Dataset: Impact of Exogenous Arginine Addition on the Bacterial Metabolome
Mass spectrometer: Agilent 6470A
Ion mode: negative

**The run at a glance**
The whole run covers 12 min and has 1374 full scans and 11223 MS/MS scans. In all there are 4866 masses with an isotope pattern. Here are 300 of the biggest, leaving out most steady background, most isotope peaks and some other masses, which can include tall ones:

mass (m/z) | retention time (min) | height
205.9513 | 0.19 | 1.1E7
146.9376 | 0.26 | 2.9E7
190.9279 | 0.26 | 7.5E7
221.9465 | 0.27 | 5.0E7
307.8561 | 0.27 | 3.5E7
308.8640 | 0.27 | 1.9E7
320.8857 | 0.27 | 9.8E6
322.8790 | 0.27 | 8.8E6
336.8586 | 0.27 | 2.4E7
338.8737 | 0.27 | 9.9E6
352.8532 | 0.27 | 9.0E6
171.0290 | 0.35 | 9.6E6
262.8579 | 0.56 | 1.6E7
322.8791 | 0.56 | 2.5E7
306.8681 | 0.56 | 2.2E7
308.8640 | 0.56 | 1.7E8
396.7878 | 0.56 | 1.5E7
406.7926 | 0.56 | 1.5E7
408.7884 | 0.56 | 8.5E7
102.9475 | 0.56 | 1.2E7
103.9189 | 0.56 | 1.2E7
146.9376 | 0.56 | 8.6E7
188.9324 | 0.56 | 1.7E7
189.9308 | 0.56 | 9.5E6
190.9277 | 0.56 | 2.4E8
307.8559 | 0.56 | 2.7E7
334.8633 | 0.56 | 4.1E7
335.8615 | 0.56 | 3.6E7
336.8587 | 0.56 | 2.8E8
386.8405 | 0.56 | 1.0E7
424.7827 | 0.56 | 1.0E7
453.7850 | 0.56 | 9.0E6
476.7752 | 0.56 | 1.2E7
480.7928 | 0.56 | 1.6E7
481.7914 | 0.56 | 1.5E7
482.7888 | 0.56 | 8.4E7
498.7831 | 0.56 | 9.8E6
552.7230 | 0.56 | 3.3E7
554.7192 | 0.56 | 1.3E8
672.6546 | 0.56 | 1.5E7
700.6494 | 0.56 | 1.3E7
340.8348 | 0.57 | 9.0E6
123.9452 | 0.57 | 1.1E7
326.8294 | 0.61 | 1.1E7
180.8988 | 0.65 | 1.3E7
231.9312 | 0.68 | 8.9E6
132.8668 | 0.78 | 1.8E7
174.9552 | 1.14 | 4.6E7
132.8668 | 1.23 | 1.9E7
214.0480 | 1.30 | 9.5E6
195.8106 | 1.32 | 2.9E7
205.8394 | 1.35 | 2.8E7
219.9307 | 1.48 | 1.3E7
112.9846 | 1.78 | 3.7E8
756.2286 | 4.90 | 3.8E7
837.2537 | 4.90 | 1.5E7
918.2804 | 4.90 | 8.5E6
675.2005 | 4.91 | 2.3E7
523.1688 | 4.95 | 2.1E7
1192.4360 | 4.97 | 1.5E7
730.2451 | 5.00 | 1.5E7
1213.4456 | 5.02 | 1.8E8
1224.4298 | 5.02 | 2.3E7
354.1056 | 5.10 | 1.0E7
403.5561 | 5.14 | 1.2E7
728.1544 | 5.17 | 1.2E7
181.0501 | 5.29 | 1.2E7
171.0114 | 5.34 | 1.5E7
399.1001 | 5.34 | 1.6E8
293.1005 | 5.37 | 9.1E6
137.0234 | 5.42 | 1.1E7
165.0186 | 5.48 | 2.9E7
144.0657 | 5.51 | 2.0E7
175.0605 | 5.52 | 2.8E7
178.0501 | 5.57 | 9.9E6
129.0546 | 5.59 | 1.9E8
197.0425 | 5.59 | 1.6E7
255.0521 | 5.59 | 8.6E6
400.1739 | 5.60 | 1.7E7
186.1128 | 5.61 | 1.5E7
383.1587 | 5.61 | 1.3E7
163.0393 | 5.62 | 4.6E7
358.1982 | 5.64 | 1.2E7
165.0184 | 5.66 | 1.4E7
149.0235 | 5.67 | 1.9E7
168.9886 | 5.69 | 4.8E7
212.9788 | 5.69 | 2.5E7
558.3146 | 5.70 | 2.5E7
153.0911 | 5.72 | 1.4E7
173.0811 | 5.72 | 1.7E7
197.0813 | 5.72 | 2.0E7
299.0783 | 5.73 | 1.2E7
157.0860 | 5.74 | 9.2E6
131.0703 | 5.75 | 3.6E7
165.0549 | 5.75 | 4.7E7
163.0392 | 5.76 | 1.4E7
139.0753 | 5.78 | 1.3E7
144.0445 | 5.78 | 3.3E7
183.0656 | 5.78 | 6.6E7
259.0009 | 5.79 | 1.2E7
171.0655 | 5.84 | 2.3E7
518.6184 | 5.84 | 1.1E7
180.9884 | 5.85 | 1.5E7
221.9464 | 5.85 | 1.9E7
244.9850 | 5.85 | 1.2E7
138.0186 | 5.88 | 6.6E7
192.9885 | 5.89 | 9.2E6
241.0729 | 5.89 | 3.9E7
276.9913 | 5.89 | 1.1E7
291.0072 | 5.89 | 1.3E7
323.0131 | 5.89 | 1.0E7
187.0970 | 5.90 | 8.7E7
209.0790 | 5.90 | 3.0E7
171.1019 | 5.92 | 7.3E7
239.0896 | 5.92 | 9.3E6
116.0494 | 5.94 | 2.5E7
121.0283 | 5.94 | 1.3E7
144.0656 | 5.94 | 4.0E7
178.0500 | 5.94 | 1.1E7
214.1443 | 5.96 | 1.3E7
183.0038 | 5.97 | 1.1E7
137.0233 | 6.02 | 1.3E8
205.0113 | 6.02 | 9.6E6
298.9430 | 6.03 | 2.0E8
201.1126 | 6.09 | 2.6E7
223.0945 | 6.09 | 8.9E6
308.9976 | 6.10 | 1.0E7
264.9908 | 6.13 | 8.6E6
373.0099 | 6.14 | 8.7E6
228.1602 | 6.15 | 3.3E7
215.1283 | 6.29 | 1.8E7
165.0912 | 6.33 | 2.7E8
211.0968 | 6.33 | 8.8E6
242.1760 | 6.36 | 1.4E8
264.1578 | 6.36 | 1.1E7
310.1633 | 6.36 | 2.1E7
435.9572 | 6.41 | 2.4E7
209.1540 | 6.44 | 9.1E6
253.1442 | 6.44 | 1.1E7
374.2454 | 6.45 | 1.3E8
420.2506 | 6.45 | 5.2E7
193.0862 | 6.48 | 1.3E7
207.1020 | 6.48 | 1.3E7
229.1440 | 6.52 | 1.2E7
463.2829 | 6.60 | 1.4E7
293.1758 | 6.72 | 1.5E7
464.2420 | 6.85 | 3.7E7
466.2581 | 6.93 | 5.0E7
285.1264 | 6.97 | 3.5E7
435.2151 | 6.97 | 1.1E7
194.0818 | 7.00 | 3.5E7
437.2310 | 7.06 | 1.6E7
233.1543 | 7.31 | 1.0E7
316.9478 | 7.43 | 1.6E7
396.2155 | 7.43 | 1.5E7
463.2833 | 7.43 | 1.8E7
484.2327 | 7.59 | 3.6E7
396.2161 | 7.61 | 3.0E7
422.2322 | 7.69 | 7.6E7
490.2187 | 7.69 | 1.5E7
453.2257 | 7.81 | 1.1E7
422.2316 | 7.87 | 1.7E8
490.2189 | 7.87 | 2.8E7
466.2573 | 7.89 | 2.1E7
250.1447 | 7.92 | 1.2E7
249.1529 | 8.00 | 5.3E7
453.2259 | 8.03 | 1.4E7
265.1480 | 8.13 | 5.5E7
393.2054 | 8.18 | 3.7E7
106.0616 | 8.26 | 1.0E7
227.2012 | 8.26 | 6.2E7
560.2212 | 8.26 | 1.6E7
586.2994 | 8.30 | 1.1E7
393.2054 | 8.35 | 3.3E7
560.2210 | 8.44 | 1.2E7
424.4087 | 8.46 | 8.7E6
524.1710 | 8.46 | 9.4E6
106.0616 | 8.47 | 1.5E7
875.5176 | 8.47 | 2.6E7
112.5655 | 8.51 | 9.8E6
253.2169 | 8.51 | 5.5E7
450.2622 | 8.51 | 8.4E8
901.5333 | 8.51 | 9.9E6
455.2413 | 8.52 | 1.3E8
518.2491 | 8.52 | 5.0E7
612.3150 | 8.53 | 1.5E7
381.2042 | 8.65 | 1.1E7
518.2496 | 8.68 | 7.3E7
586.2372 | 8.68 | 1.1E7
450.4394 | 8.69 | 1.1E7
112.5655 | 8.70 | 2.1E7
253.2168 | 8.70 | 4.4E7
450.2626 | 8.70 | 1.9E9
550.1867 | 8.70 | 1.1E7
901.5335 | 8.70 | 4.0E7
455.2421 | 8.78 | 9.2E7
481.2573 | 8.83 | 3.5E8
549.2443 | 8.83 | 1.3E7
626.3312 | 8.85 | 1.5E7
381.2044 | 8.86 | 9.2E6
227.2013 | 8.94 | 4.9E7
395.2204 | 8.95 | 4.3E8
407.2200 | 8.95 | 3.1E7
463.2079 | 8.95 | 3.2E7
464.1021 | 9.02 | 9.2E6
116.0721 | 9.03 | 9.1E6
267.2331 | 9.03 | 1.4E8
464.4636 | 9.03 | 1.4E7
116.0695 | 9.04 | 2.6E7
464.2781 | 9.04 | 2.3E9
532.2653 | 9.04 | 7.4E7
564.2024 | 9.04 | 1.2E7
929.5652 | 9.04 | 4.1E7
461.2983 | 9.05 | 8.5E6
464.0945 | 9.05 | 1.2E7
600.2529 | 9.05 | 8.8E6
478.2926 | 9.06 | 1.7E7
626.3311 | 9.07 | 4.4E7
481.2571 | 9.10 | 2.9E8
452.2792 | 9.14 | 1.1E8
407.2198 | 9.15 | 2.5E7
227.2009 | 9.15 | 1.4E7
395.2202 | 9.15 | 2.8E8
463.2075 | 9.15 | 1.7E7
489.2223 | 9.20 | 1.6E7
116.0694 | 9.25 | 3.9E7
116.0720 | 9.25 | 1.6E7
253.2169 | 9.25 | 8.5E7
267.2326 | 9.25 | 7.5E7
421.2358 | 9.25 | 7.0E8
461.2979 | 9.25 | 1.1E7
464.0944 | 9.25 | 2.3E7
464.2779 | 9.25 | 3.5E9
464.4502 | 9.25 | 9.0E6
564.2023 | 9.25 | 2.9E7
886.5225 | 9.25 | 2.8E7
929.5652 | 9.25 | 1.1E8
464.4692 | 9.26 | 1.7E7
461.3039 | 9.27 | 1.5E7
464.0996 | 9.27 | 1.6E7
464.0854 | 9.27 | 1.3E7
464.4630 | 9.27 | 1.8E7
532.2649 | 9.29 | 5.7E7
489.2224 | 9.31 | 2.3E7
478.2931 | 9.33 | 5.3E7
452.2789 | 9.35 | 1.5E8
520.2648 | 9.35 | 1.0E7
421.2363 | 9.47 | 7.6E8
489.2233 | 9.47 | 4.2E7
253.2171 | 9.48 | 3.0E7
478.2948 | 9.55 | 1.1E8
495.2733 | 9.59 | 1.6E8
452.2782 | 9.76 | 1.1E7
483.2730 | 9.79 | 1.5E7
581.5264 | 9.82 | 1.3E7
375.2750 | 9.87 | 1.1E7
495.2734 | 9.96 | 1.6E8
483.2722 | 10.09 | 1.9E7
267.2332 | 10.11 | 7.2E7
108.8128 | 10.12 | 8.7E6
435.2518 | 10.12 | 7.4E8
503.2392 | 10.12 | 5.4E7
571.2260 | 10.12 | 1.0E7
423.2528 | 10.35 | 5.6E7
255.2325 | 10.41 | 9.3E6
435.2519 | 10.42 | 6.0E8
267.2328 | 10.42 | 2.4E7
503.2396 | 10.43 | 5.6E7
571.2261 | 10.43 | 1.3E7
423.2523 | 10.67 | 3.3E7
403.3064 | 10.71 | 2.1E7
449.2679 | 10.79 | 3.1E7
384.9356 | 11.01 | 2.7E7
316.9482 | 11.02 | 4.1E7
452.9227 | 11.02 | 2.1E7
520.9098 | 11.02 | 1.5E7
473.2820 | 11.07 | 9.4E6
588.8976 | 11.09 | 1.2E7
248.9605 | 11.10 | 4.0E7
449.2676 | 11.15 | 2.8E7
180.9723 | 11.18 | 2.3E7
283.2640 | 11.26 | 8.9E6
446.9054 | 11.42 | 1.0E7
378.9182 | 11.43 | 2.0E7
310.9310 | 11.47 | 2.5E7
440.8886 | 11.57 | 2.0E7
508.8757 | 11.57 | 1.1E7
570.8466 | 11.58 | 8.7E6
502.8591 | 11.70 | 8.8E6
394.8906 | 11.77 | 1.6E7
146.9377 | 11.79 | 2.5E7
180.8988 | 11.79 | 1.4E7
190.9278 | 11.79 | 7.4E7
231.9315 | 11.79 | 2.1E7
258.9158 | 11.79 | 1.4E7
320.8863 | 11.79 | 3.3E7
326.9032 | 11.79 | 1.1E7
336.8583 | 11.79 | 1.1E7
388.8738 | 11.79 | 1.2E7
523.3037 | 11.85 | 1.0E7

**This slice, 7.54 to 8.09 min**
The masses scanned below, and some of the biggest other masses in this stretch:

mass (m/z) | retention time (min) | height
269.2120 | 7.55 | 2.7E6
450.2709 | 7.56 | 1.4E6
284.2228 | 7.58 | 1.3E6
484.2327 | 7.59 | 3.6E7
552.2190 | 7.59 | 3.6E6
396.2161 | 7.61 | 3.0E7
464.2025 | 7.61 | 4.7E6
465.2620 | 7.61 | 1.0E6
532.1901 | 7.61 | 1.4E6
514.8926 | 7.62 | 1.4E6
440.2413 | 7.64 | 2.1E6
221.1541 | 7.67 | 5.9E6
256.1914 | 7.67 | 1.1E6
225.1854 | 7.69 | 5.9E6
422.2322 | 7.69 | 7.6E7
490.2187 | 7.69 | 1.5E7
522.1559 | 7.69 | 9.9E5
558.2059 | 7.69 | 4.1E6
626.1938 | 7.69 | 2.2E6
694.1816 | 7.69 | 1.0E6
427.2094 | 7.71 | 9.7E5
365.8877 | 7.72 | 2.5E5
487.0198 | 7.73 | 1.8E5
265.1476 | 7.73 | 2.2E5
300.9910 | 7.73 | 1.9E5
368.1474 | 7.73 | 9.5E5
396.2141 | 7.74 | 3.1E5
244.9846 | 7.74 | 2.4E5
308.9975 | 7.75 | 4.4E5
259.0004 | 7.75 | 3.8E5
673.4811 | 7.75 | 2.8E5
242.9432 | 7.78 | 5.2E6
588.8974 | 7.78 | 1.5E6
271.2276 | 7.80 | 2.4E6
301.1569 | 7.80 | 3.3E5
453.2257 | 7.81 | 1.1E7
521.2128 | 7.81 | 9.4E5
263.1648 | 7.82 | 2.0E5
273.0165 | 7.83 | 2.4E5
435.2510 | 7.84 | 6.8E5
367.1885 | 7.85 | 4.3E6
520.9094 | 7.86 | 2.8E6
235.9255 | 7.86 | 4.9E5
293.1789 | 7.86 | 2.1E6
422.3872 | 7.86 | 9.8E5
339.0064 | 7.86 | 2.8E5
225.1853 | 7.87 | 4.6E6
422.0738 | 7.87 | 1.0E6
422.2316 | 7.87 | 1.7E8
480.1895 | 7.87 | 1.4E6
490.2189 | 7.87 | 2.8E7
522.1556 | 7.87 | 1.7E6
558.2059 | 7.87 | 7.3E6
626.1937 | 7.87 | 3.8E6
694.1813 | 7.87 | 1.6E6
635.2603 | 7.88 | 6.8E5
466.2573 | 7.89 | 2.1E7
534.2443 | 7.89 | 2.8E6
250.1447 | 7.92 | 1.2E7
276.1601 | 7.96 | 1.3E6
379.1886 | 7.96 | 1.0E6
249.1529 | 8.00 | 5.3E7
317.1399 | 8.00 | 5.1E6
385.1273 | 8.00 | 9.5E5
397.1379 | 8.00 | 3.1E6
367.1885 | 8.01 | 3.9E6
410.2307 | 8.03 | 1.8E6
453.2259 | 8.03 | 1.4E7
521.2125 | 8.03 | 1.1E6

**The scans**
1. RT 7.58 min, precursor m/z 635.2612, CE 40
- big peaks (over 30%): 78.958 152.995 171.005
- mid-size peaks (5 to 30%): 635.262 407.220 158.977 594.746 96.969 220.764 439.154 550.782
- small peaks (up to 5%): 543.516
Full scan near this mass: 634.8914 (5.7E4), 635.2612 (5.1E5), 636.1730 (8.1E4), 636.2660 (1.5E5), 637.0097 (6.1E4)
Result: Formula candidates: C32H44O11P- 0.41; C25H48O16P- 0.11.

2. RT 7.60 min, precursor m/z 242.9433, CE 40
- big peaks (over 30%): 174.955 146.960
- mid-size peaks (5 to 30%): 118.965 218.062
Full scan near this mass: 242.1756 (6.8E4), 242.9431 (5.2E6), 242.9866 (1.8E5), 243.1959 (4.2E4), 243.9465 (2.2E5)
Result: Formula candidates: C4H5O8P2- 0.13.

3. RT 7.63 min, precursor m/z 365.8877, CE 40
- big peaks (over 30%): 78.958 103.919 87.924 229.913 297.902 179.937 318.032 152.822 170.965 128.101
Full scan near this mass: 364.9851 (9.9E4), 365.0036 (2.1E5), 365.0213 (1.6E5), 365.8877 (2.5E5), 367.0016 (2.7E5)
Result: Likely inorganic or metal-containing ion. (p = 0.80)

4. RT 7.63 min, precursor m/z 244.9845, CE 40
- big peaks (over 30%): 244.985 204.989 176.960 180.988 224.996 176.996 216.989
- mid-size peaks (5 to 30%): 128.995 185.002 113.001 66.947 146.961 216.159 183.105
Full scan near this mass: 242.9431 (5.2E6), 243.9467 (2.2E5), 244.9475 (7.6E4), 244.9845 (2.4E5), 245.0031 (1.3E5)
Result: Losses from the precursor: CO to 216.989. Formula candidates: C9H6ClO6- 0.17.

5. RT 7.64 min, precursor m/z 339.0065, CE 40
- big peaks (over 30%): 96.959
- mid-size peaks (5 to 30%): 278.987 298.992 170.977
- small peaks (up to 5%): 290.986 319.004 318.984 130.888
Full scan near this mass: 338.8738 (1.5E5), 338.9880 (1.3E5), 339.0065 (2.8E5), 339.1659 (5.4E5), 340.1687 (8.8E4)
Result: Likely inorganic or metal-containing ion. (p = 0.80) The spectrum may be mixed.

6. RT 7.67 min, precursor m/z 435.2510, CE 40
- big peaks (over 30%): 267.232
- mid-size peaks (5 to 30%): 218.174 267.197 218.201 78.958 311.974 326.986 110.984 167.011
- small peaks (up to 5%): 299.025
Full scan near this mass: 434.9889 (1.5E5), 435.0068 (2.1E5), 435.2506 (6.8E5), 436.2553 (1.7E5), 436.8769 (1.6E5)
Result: Probably LPA 18:1, C21H41O7P, as [M-H]-. (p = 0.88) The spectrum may be mixed.
Annotated peaks: 267.232 C17H31O2- | 267.197 C16H27O3- | 167.011 C4H8O5P- | 110.984 CH4O4P- | 78.958 O3P-

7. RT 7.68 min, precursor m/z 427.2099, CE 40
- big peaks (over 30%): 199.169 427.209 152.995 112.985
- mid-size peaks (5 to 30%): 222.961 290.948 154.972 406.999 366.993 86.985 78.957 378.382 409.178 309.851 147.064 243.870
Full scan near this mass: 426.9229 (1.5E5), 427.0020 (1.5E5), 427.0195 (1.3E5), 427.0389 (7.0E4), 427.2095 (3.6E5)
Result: Tentatively the lipid LPG 12:0 (C18H37O9P, [M-H]-). (p = 0.77) The spectrum may be mixed.
Annotated peaks: 427.209 C18H36O9P- precursor | 199.169 C12H23O2- | 154.972 C2H4O6P- | 152.995 C3H6O5P- | 147.064 C6H11O4- | 78.957 O3P-

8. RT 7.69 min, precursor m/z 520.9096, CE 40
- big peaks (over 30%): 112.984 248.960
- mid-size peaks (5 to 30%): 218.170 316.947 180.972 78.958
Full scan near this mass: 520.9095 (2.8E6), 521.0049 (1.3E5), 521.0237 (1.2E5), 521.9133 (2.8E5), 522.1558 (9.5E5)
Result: Likely inorganic or metal-containing ion. (p = 0.80)

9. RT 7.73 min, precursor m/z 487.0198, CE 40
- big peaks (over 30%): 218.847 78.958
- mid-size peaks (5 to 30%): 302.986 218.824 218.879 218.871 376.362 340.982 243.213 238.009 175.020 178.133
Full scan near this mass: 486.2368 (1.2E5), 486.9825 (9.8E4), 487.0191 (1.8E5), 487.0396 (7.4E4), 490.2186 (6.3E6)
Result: Likely inorganic or metal-containing ion. This scan alone may not settle the call. (p = 0.77) The spectrum may be mixed.

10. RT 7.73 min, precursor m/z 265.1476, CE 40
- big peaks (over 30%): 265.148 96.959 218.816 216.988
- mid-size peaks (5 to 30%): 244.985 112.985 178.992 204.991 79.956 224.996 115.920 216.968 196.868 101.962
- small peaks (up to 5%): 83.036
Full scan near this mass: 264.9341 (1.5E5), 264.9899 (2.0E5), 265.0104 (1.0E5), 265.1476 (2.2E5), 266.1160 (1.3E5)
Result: Composition C12H25O4S-; not identified further. This scan alone may not settle the call. The spectrum may be mixed.

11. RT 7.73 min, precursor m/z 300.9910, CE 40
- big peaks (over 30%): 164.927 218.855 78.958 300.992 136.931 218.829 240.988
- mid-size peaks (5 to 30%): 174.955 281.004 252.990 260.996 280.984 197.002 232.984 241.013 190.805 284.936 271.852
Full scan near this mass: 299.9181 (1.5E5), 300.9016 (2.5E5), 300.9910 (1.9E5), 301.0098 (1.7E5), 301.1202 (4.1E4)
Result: Likely inorganic or metal-containing ion. (p = 0.65) The spectrum may be mixed.

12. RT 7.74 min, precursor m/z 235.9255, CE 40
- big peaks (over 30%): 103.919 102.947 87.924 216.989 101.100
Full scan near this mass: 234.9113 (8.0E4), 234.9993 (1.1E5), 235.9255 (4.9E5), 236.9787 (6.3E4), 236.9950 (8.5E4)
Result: Likely inorganic or metal-containing ion. (p = 0.65)

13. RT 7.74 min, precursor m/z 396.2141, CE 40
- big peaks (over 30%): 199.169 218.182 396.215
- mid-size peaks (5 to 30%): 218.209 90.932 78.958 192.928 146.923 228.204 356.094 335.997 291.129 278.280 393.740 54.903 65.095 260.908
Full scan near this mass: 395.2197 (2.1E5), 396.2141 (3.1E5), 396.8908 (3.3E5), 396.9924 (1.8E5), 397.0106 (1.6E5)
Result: Tentatively the lipid LPE 12:0 (C17H36NO7P, [M-H]-). This scan alone may not settle the call. (p = 0.53) The spectrum may be mixed.
Annotated peaks: 396.215 C17H35NO7P- precursor | 218.209 C12H28NO2- | 199.169 C12H23O2- | 78.958 O3P-

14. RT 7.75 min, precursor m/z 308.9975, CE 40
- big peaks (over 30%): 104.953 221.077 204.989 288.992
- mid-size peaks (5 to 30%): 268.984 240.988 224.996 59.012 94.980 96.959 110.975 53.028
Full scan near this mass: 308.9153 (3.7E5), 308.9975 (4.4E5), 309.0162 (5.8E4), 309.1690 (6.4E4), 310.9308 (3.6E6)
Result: Best ion formula, uncertain: C12H3F6O3-. Some main peaks are unassigned, so the spectrum may be mixed. The spectrum may be mixed.

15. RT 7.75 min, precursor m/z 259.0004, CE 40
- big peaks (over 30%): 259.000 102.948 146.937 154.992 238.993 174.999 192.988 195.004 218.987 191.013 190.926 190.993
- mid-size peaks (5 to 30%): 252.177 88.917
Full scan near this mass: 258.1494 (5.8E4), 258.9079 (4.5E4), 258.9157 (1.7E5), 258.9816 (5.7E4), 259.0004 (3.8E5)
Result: Probably not a sample metabolite as such: copper adduct ion, CuC6H11N3O3Na-. (p = 0.67)

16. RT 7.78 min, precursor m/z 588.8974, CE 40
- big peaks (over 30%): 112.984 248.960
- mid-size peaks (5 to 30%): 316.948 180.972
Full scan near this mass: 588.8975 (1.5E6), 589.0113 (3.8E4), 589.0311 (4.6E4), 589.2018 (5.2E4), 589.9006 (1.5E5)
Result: Likely inorganic or metal-containing ion. (p = 0.80)

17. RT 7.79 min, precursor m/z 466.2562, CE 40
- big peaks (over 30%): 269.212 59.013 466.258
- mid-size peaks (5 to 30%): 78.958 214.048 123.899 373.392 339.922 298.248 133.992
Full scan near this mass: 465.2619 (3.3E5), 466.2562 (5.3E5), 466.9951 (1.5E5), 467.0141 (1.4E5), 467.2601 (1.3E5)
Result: Tentatively the lipid PE 16:0 (C21H42NO8P, [M-H]-). (p = 0.93).
Annotated peaks: 466.258 C21H41NO8P- precursor | 269.212 C16H29O3- | 78.958 O3P- | 59.013 C2H3O2-

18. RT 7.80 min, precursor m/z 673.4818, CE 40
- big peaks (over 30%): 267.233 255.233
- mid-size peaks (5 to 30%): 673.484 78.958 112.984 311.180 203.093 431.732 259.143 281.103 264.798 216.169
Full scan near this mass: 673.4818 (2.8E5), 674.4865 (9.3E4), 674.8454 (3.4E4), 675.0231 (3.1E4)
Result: Ion C37H70O8P-, likely [M-H]- of C37H71O8P; structure open. (p = 0.95). Likely class: Glycerophospholipids.
Ranked candidates for C37H71O8P [M-H]-: CCCCCCCC=CCCCCCCCC(=O)OC(COC(=O)CCCCCCCCCCCCCCC)COP(=O)(O)OC, p=0.16 | other, p=0.84
Annotated peaks: 673.484 C37H70O8P- precursor | 267.233 C17H31O2- | 259.143 C13H24O3P- | 255.233 C16H31O2- | 203.093 C9H15O5- | 78.958 O3P-

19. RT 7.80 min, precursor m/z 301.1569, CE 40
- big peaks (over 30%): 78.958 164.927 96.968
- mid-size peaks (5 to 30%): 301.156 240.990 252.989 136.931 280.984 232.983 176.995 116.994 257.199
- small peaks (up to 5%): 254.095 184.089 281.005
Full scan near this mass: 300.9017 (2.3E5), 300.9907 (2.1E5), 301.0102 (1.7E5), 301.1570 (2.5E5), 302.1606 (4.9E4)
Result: Ion C15H26O4P-, likely [M-H]- of C15H27O4P; structure open. (p = 0.97).
Ranked candidates for C15H27O4P [M-H]-: farnesyl monophosphate, CC(C)=CCCC(C)=CCCC(C)=CCOP(=O)(O)O, p=0.08 | CC1=C(COP(=O)(O)O)C2(C)CCCC(C)(C)C2CC1, p=0.03 | other, p=0.89
Annotated peaks: 301.156 C15H26O4P- precursor | 96.968 H2O4P- | 78.958 O3P-

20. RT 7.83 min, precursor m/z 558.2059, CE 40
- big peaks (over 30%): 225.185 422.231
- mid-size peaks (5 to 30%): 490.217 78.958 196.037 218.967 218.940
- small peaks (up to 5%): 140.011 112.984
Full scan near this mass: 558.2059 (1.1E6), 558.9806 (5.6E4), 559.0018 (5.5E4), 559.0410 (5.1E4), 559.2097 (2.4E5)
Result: Formula candidates: C25H37NO11P- 0.24; C20H37N3O13P- 0.09.

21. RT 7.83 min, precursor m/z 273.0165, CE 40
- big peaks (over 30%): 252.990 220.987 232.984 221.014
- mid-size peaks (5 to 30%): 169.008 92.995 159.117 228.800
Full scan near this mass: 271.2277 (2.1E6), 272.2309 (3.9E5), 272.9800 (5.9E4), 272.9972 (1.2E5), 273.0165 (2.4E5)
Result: Formula candidates: C9H9N2O6S- 0.15.

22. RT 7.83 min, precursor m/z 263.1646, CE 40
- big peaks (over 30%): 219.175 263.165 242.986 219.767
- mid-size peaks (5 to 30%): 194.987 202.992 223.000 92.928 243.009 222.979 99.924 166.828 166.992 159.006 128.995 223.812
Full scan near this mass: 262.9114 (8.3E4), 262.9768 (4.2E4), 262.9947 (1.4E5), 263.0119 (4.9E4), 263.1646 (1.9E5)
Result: Ion C16H23O3-, likely [M-H]- of C16H24O3; structure open. Some main peaks are unassigned, so the spectrum may be mixed. The spectrum may be mixed.

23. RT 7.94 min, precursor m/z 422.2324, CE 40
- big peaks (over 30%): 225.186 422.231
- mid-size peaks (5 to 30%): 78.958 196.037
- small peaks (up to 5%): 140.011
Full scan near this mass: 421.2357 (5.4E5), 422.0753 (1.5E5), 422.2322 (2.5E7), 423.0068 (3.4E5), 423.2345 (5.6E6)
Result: Level 3: LPE 14:1 | C19H38NO7P | [M-H]-.
Annotated peaks: 422.231 C19H37NO7P- precursor | 225.186 C14H25O2- | 140.011 C2H7NO4P- | 78.958 O3P-

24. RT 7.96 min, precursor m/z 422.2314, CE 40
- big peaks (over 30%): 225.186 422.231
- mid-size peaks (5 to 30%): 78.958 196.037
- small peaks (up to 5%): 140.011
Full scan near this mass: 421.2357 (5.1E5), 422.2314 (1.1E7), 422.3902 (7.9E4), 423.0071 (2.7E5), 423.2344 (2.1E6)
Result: LPE 14:1, C19H38NO7P, [M-H]-; lysophosphatidylethanolamine by its class-specific fragments.
Annotated peaks: 422.231 C19H37NO7P- precursor | 225.186 C14H25O2- | 140.011 C2H7NO4P- | 78.958 O3P-

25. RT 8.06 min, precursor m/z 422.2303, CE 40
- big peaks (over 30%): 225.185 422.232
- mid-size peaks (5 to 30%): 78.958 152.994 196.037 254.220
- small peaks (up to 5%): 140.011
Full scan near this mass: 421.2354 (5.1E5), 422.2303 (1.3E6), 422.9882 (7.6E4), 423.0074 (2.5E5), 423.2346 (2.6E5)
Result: Level 3: LPE 14:1 | C19H38NO7P | [M-H]-.
Annotated peaks: 422.232 C19H37NO7P- precursor | 225.185 C14H25O2- | 152.994 C3H6O5P- | 140.011 C2H7NO4P- | 78.958 O3P-

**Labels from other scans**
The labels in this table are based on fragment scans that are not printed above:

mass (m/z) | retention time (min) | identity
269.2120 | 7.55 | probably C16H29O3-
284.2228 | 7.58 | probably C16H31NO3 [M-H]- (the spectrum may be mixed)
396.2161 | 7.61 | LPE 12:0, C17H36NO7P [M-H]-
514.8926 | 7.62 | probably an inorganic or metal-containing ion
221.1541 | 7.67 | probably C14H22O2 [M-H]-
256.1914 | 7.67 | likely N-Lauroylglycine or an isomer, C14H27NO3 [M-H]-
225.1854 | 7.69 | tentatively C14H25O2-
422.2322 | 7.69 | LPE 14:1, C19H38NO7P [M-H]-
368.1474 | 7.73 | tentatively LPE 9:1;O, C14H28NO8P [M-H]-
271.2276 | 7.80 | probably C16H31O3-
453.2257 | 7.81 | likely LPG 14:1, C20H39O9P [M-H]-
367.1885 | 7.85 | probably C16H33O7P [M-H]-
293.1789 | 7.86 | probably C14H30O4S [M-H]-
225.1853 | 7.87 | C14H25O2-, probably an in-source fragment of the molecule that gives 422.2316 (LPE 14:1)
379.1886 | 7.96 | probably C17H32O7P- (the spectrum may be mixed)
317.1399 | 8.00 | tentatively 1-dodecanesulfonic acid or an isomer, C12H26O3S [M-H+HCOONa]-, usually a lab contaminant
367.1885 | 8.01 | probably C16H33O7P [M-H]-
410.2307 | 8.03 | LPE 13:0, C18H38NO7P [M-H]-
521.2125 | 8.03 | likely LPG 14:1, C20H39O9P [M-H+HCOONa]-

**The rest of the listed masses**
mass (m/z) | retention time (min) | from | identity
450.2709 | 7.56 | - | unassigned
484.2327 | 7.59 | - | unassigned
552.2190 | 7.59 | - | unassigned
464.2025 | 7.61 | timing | probably [M-H+HCOONa]- of the molecule that gives 396.2161 (LPE 12:0)
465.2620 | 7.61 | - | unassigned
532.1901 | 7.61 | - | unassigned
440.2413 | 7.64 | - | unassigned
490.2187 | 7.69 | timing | probably [M-H+HCOONa]- of the molecule that gives 422.2322 (LPE 14:1)
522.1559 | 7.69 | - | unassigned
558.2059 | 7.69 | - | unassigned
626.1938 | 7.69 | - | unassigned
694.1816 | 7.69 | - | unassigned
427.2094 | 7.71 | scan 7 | tentatively LPG 12:0, C18H37O9P [M-H]- (the spectrum may be mixed)
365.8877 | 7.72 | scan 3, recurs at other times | probably an inorganic or metal-containing ion (perhaps background, or a peak's tail)
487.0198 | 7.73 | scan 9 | probably an inorganic or metal-containing ion
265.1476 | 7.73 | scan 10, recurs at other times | probably C12H25O4S- (the spectrum may be mixed) (perhaps background, or a peak's tail)
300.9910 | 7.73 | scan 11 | probably an inorganic or metal-containing ion
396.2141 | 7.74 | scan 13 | tentatively LPE 12:0, C17H36NO7P [M-H]- (the spectrum may be mixed), often an added standard
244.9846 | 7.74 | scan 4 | unassigned
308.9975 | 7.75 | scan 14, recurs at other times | tentatively C12H3F6O3- (the spectrum may be mixed) (perhaps background, or a peak's tail)
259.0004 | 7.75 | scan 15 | probably a copper adduct ion
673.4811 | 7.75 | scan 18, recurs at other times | probably C37H71O8P [M-H]- (perhaps background, or a peak's tail)
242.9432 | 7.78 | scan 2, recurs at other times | unassigned (perhaps background, or a peak's tail)
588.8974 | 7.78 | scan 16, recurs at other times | probably an inorganic or metal-containing ion (perhaps background, or a peak's tail)
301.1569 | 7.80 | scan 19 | probably C15H27O4P [M-H]-
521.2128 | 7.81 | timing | probably [M-H+HCOONa]- of the molecule that gives 453.2257 (likely LPG 14:1)
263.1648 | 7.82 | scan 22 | probably C16H24O3 [M-H]- (the spectrum may be mixed)
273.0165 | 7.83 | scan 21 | unassigned
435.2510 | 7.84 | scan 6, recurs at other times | likely LPA 18:1, C21H41O7P [M-H]- (the spectrum may be mixed) (perhaps background, or a peak's tail)
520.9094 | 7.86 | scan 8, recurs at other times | probably an inorganic or metal-containing ion (perhaps background, or a peak's tail)
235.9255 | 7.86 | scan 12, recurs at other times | probably an inorganic or metal-containing ion (perhaps background, or a peak's tail)
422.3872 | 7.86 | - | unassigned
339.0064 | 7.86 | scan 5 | probably an inorganic or metal-containing ion
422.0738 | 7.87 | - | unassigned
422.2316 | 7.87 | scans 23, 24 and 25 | LPE 14:1, C19H38NO7P [M-H]-
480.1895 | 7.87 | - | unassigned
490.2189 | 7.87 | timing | probably [M-H+HCOONa]- of the molecule that gives 422.2316 (LPE 14:1)
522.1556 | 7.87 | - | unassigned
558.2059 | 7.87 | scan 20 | unassigned
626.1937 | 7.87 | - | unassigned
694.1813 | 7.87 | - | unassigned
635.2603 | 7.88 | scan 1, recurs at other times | unassigned (perhaps background, or a peak's tail)
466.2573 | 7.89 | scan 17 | tentatively PE 16:0, C21H42NO8P [M-H]-
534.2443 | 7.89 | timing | probably [M-H+HCOONa]- of the molecule that gives 466.2573 (tentatively PE 16:0)
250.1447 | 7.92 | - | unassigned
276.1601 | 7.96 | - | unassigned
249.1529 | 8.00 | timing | probably [M-H]- of the molecule that gives 317.1399 (tentatively 1-dodecanesulfonic acid or an isomer), usually a lab contaminant
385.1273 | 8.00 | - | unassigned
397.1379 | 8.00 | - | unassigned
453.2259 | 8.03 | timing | probably [M-H]- of the molecule that gives 521.2125 (likely LPG 14:1)

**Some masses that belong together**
- At 7.61 min, 2 masses probably come from one molecule, LPE 12:0 (C17H36NO7P): 396.2161 [M-H]- and 464.2025 [M-H+HCOONa]-.
- At 7.69 min, 2 masses probably come from one molecule, LPE 14:1 (C19H38NO7P): 422.2322 [M-H]- and 490.2187 [M-H+HCOONa]-.
- At 7.81 min, 2 masses probably come from one molecule, likely LPG 14:1 (C20H39O9P): 453.2257 [M-H]- and 521.2128 [M-H+HCOONa]-.
- At 7.87 min, 3 masses probably come from one molecule, LPE 14:1 (C19H38NO7P): 422.2316 [M-H]-, 490.2189 [M-H+HCOONa]- and 225.1853 fragment.
- At 7.89 min, 2 masses probably come from one molecule, tentatively PE 16:0 (C21H42NO8P): 466.2573 [M-H]- and 534.2443 [M-H+HCOONa]-.
- At 8.00 min, 2 masses probably come from one molecule, tentatively 1-dodecanesulfonic acid or an isomer (C12H26O3S), usually a lab contaminant: 317.1399 [M-H+HCOONa]- and 249.1529 [M-H]-.
- At 8.03 min, 2 masses probably come from one molecule, likely LPG 14:1 (C20H39O9P): 521.2125 [M-H+HCOONa]- and 453.2259 [M-H]-.